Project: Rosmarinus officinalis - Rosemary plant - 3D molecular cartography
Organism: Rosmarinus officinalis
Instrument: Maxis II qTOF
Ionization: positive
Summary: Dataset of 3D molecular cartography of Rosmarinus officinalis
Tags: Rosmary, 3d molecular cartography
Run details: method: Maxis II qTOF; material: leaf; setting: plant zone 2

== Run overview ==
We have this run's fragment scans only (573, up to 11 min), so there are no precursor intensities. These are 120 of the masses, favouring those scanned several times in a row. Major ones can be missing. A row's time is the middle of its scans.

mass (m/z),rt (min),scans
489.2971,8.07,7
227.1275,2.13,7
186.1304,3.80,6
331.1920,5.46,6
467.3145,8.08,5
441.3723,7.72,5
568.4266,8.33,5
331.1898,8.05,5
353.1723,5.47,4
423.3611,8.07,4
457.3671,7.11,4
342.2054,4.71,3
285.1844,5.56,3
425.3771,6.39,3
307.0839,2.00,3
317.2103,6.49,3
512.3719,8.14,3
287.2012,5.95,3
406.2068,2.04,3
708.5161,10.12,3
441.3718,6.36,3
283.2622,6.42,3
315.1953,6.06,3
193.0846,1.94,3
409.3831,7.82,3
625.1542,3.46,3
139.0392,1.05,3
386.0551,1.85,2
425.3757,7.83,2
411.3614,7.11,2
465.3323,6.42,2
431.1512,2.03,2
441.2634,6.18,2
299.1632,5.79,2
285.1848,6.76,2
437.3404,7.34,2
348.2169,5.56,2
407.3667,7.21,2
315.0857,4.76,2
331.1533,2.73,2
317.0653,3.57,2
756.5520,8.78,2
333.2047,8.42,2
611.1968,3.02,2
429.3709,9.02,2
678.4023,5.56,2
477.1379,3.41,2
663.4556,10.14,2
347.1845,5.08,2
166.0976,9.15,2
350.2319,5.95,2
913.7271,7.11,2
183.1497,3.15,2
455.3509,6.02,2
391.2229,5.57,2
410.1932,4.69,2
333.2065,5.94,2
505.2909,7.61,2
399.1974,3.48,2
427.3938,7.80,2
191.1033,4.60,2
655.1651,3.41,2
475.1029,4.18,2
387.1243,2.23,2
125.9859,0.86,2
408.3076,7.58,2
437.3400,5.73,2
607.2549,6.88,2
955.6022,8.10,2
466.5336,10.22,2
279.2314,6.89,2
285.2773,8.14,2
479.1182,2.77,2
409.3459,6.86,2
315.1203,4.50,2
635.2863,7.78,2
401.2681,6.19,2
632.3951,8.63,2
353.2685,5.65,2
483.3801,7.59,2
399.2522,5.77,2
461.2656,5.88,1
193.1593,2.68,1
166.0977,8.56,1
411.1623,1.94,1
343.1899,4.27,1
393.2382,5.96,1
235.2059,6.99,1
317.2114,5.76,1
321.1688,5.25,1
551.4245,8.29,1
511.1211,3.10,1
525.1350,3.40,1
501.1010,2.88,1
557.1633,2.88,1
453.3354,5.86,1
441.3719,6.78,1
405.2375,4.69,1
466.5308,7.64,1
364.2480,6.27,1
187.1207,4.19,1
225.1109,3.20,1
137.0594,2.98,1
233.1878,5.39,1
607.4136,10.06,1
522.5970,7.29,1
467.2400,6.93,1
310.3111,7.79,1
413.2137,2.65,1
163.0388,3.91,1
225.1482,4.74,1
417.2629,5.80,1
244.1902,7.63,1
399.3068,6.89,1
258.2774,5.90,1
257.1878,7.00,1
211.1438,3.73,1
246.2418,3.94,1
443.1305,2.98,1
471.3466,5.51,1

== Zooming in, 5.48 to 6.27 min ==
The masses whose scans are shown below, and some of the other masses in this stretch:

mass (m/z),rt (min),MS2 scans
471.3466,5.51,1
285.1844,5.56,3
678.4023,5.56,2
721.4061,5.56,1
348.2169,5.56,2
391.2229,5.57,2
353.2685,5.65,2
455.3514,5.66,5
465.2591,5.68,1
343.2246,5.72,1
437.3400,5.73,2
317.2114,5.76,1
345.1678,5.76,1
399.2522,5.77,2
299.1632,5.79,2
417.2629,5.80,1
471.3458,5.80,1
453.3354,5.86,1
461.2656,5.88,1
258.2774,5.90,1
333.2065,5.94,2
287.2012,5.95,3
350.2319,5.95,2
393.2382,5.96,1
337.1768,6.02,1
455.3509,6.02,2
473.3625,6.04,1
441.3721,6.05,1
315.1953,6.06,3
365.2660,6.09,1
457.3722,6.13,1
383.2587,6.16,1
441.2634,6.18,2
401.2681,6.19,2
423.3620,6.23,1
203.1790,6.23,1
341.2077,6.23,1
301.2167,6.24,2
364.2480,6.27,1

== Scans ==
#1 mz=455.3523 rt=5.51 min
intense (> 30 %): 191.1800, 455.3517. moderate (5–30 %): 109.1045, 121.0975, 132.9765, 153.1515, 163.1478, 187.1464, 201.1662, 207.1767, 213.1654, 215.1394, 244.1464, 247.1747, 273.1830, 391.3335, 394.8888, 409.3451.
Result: Mass differences fit CH2O2 to 409.3451, CH2O2 + H2O to 391.3335. Ion formula C30H47O3+; adduct and structure open.

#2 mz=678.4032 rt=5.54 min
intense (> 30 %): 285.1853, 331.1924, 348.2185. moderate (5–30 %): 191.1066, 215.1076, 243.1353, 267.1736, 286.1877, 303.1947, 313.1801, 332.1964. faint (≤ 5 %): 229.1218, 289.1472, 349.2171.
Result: [2M+NH4]+ of C20H26O4; a weak lead is Carnosol, CC(C)c1cc2c(c(O)c1O)C13CCCC(C)(C)C1CC2OC3=O or something close to it. This ion alone may not settle the call. (p = 0.51)

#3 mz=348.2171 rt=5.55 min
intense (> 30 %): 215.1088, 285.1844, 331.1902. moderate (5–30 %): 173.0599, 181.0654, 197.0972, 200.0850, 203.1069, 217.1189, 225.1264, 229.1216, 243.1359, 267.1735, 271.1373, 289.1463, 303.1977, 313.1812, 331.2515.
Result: Appears at about the same time as scan 2, and the two masses fit one molecule, C20H26O4, as [2M+NH4]+ there and [M+NH4]+ here. Mass differences fit NH3 to 331.1902. Likely Carnosol, CC(C)c1cc2c(c(O)c1O)C13CCCC(C)(C)C1CC2OC3=O or a close isomer (C20H26O4, [M+NH4]+). (p = 0.80).
Structure candidates for C20H26O4 [M+NH4]+, most likely first:
Carnosol, CC(C)c1cc2c(c(O)c1O)C13CCCC(C)(C)C1CC2OC3=O, p=49%
CC(C)c1cc(O)c2c(c1O)C1CC3C(C)(C)CCCC23C(=O)O1, p=12%
CC(C)c1c(O)cc2c(c1O)C1CC3C(C)(C)CCCC23C(=O)O1, p=5%
none of these, p=34%

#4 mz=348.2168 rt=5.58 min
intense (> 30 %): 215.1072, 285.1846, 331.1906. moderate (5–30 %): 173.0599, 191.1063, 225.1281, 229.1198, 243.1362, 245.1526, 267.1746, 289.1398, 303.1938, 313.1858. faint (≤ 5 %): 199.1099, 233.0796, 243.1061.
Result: Appears at about the same time as scan 2, and the two masses fit one molecule, C20H26O4, as [2M+NH4]+ there and [M+NH4]+ here. So this ion is probably C20H30NO4+.

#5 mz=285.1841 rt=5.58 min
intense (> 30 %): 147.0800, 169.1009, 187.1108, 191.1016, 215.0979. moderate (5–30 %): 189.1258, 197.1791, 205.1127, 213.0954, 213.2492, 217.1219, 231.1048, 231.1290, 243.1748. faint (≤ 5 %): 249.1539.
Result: Mass differences fit C2H2O to 243.1748, C5H8 to 217.1219. Ion formula C19H25O2+; adduct and structure open. This scan alone may not settle the call.

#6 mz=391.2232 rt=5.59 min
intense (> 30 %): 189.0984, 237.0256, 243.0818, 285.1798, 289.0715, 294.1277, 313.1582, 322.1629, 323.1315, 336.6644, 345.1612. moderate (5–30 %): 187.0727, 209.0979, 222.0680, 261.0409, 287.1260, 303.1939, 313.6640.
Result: Best ion formula, uncertain: C21H36KO4+. This ion alone may not settle the call. Much of the strong signal is not assigned to this ion.

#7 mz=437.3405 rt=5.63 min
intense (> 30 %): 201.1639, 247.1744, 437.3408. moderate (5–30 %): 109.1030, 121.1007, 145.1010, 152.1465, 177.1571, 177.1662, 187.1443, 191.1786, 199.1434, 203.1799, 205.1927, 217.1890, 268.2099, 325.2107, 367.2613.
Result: Ion formula C30H45O2+; adduct and structure open. (p = 0.96) Class: Prenol lipids.

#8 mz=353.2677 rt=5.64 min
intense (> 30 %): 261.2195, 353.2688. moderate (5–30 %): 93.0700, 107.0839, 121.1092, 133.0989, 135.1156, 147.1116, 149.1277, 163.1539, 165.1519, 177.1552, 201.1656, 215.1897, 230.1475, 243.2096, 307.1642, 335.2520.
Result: A weak lead: MG 18:3, C21H36O4, [M+H]+. (p = 0.56)

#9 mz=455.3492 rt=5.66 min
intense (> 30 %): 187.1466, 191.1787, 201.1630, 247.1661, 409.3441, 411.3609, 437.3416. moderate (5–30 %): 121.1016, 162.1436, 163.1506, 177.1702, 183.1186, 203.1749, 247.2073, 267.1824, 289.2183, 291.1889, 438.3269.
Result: Ion formula C30H47O3+; adduct and structure open. (p = 0.92)

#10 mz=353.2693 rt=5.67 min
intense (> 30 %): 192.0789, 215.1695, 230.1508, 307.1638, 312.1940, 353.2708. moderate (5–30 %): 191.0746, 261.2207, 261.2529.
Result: Ion formula C21H37O4+; adduct and structure open. This scan alone may not settle the call.

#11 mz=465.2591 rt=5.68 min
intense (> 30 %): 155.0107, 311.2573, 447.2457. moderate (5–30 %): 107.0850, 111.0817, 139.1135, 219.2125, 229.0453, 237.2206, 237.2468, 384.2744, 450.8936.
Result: Mass differences fit H2O to 447.2457. A weak lead: LPG 16:1, C22H43O9P, [M+H-H2O]+. (p = 0.57)

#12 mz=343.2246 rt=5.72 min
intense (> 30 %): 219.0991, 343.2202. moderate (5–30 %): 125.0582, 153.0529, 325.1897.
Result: Best ion formula, uncertain: C20H32NaO3+. (p = 0.52)

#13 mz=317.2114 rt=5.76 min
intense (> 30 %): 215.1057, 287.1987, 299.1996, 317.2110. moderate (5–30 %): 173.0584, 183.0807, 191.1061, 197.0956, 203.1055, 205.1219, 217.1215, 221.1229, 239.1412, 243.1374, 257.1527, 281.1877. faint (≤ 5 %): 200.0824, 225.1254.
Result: Best ion formula, uncertain: C20H29O3+. (p = 0.80)

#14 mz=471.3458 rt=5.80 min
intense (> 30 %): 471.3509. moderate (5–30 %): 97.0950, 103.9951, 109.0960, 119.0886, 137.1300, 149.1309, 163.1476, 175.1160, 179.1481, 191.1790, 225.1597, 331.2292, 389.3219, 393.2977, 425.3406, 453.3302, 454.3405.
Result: Mass differences fit CH2O2 to 425.3406, C6H6 to 393.2977.

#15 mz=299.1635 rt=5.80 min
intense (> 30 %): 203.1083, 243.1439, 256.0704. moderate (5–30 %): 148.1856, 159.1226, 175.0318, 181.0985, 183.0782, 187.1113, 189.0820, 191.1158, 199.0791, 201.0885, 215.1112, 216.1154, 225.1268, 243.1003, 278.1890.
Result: Mass differences fit C4H8 to 243.1003. Best ion formula, uncertain: C19H23O3+.

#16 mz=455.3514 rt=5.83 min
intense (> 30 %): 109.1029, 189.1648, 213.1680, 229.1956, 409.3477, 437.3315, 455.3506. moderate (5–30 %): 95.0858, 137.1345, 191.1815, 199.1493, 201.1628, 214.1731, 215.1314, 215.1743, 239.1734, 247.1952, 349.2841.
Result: Mass differences fit CH2O2 to 409.3477. Ion formula C30H47O3+; adduct and structure open. Much of the strong signal is not assigned to this ion.

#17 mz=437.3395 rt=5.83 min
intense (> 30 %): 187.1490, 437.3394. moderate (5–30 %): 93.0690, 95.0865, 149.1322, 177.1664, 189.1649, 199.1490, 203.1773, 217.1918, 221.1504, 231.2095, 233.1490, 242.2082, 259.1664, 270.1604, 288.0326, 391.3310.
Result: Mass differences fit CH2O2 to 391.3310. Best ion formula, uncertain: C30H45O2+.

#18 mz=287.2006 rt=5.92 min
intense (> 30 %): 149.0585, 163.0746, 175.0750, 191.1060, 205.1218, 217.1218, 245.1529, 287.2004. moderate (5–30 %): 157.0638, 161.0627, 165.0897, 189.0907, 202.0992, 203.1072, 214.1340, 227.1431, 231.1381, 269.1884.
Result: Ion formula C19H27O2+; adduct and structure open. (p = 0.99) Class: Prenol lipids. Possibly formed in the source.

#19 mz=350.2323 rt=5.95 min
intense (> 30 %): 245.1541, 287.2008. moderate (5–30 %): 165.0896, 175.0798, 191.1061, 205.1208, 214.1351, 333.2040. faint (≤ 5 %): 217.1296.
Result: Mass differences fit NH3 to 333.2040. [M+NH4]+ of C20H28O4, probably Carnosic acid, CC(C)c1cc2c(c(O)c1O)C1(C(=O)O)CCCC(C)(C)C1CC2. (p = 0.71). Class: Prenol lipids.
Structure candidates for C20H28O4 [M+NH4]+, most likely first:
Carnosic acid, CC(C)c1cc2c(c(O)c1O)C1(C(=O)O)CCCC(C)(C)C1CC2, p=71%
CC(C)c1cc(O)c2c(c1O)CCC1C(C)(C)CCCC21C(=O)O, p=7%
CC(C)c1cc2c(c(O)c1O)C1(OC=O)CCCC(C)(C)C1CC2, p=5%
none of these, p=17%

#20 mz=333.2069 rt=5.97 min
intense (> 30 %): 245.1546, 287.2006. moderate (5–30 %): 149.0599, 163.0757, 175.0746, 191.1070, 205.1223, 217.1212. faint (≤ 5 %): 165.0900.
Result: Elutes with scan 19, and the two masses fit one molecule, C20H28O4, as [M+NH4]+ there and [M+H]+ here. Putatively Carnosic acid (C20H28O4, [M+H]+): CC(C)c1cc2c(c(O)c1O)C1(C(=O)O)CCCC(C)(C)C1CC2. Class: Lipids and lipid-like molecules / Prenol lipids.

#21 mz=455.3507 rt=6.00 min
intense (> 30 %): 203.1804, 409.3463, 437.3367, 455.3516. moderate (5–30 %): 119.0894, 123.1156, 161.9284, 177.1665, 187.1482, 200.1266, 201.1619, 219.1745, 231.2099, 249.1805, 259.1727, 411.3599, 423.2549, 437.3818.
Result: Ion formula C30H47O3+; adduct and structure open. (p = 1.00).
Structure candidates for C30H48O4 [M+H-H2O]+, most likely first:
Corosolic acid, CC1CCC2(C(=O)O)CCC3(C)C(=CCC4C5(C)CC(O)C(O)C(C)(C)C5CCC43C)C2C1C, p=7%
24-hydroxyursolic acid, CC1CCC2(C(=O)O)CCC3(C)C(=CCC4C5(C)CCC(O)C(C)(CO)C5CCC43C)C2C1C, p=3%
none of these, p=90%

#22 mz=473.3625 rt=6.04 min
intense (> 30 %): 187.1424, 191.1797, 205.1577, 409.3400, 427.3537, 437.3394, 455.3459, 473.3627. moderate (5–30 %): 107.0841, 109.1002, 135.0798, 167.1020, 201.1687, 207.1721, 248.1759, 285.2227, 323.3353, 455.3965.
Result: Ion formula C30H49O4+; adduct and structure open. (p = 1.00). Class: Prenol lipids.
Structure candidates for C30H48O4 [M+H]+, most likely first:
Echinocystic acid, CC1(C)CCC2(C(=O)O)C(O)CC3(C)C(=CCC4C5(C)CCC(O)C(C)(C)C5CCC43C)C2C1, p=10%
Maslinic acid, CC1(C)CCC2(C(=O)O)CCC3(C)C(=CCC4C5(C)CC(O)C(O)C(C)(C)C5CCC43C)C2C1, p=8%
Corosolic acid, CC1CCC2(C(=O)O)CCC3(C)C(=CCC4C5(C)CC(O)C(O)C(C)(C)C5CCC43C)C2C1C, p=5%
Hederagenin, CC1(C)CCC2(C(=O)O)CCC3(C)C(=CCC4C5(C)CCC(O)C(C)(CO)C5CCC43C)C2C1, p=4%
none of these, p=73%

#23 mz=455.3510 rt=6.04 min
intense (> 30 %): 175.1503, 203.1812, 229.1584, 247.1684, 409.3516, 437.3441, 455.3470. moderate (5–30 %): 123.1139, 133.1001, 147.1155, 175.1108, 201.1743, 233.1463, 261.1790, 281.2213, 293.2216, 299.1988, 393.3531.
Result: Likely formula C30H46O3 ([M+H]+, ion C30H47O3+).

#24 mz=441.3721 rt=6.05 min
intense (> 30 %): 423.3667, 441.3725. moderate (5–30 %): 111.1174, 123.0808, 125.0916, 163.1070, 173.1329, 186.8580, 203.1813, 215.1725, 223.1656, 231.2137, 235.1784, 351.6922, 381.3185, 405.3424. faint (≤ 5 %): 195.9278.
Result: Best ion formula, uncertain: C30H49O2+. This scan alone may not settle the call.

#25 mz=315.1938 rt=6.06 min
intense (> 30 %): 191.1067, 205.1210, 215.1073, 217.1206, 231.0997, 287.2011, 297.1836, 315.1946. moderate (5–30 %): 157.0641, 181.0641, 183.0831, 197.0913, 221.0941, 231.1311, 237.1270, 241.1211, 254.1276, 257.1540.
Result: Best ion formula, uncertain: C20H27O3+. (p = 0.86)

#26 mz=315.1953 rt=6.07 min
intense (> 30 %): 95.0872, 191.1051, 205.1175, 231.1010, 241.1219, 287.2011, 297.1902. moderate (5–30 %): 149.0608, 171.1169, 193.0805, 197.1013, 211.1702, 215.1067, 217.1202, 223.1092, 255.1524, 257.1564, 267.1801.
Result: Mass differences fit CO to 287.2011. Fragments with one fitting formula: 171.1169 C13H15+.

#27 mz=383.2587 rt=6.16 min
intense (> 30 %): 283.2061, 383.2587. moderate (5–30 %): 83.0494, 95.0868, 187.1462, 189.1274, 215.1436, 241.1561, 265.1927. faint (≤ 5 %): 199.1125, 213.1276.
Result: Best ion formula, uncertain: C25H35O3+. (p = 0.82)

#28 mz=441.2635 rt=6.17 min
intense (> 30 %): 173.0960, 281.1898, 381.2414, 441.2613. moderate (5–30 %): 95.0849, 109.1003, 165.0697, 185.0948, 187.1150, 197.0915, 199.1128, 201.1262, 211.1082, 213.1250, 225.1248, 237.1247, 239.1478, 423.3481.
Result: Mass differences fit C2H4O2 to 381.2414. Best ion formula, uncertain: C27H37O5+. (p = 0.76)

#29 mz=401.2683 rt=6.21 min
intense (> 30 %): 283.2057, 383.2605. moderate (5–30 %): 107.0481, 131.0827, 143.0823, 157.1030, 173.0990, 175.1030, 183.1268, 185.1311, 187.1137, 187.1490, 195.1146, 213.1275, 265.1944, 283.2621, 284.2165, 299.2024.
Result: Best ion formula, uncertain: C25H37O4+. (p = 0.84)

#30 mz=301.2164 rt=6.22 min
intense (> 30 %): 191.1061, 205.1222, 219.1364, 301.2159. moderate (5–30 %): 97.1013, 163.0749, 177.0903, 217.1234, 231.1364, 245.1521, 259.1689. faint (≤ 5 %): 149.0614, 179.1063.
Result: Ion formula C20H29O2+; adduct and structure open. (p = 0.97). Class: Prenol lipids. This scan alone may not settle the call.
Structure candidates for C20H28O2 [M+H]+, most likely first:
Sugiol, CC(C)c1cc2c(cc1O)C1(C)CCCC(C)(C)C1CC2=O, p=7%
CC(C)C1=CC2=C(C(=O)C1=O)C1(C)CCCC(C)(C)C1CC2, p=4%
none of these, p=89%

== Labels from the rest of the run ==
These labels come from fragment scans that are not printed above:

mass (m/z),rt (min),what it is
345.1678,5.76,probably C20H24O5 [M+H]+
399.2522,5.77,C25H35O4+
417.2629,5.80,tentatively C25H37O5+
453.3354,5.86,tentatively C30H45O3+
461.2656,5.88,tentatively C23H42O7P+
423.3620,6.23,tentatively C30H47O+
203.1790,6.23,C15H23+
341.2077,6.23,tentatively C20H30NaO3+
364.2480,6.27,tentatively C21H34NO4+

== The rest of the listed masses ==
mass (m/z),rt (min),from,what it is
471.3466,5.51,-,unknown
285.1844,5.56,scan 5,probably C19H25O2+
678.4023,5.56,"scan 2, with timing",probably [2M+NH4]+ of the molecule that gives 348.2169 (likely Carnosol or an isomer)
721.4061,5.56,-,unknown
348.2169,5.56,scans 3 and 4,"likely Carnosol or an isomer, C20H26O4 [M+NH4]+"
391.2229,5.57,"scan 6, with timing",probably [M+K]+ of the molecule that gives 353.2685 (tentatively MG 18:3)
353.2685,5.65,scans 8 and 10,"tentatively MG 18:3, C21H36O4 [M+H]+"
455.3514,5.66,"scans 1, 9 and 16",probably C30H47O3+
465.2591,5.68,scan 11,"tentatively LPG 16:1, C22H43O9P [M+H-H2O]+"
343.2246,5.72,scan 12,tentatively C20H32NaO3+
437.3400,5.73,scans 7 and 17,C30H45O2+
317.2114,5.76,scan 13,tentatively C20H29O3+
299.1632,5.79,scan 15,tentatively C19H23O3+
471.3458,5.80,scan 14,unknown
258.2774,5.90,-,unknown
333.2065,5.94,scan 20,"putatively Carnosic acid, C20H28O4 [M+H]+"
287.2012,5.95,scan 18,C19H27O2+
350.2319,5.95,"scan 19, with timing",probably [M+NH4]+ of the molecule that gives 333.2065 (putatively Carnosic acid)
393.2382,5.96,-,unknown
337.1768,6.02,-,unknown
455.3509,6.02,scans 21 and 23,probably C30H46O3 [M+H]+
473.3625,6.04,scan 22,C30H49O4+
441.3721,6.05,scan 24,tentatively C30H49O2+
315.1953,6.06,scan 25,tentatively C20H27O3+
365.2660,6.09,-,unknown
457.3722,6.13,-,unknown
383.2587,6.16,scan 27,tentatively C25H35O3+
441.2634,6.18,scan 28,tentatively C27H37O5+
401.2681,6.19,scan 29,tentatively C25H37O4+
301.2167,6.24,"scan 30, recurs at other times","probably C20H29O2+ (perhaps background, or a peak's tail)"

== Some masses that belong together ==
- At 5.56 min, 2 masses probably come from one molecule, likely Carnosol or an isomer (C20H26O4): 348.2169 [M+NH4]+ and 678.4023 [2M+NH4]+.
- At 5.65 min, 2 masses probably come from one molecule, tentatively MG 18:3 (C21H36O4): 353.2685 [M+H]+ and 391.2229 [M+K]+.
- At 5.94 min, 2 masses probably come from one molecule, putatively Carnosic acid (C20H28O4): 333.2065 [M+H]+ and 350.2319 [M+NH4]+.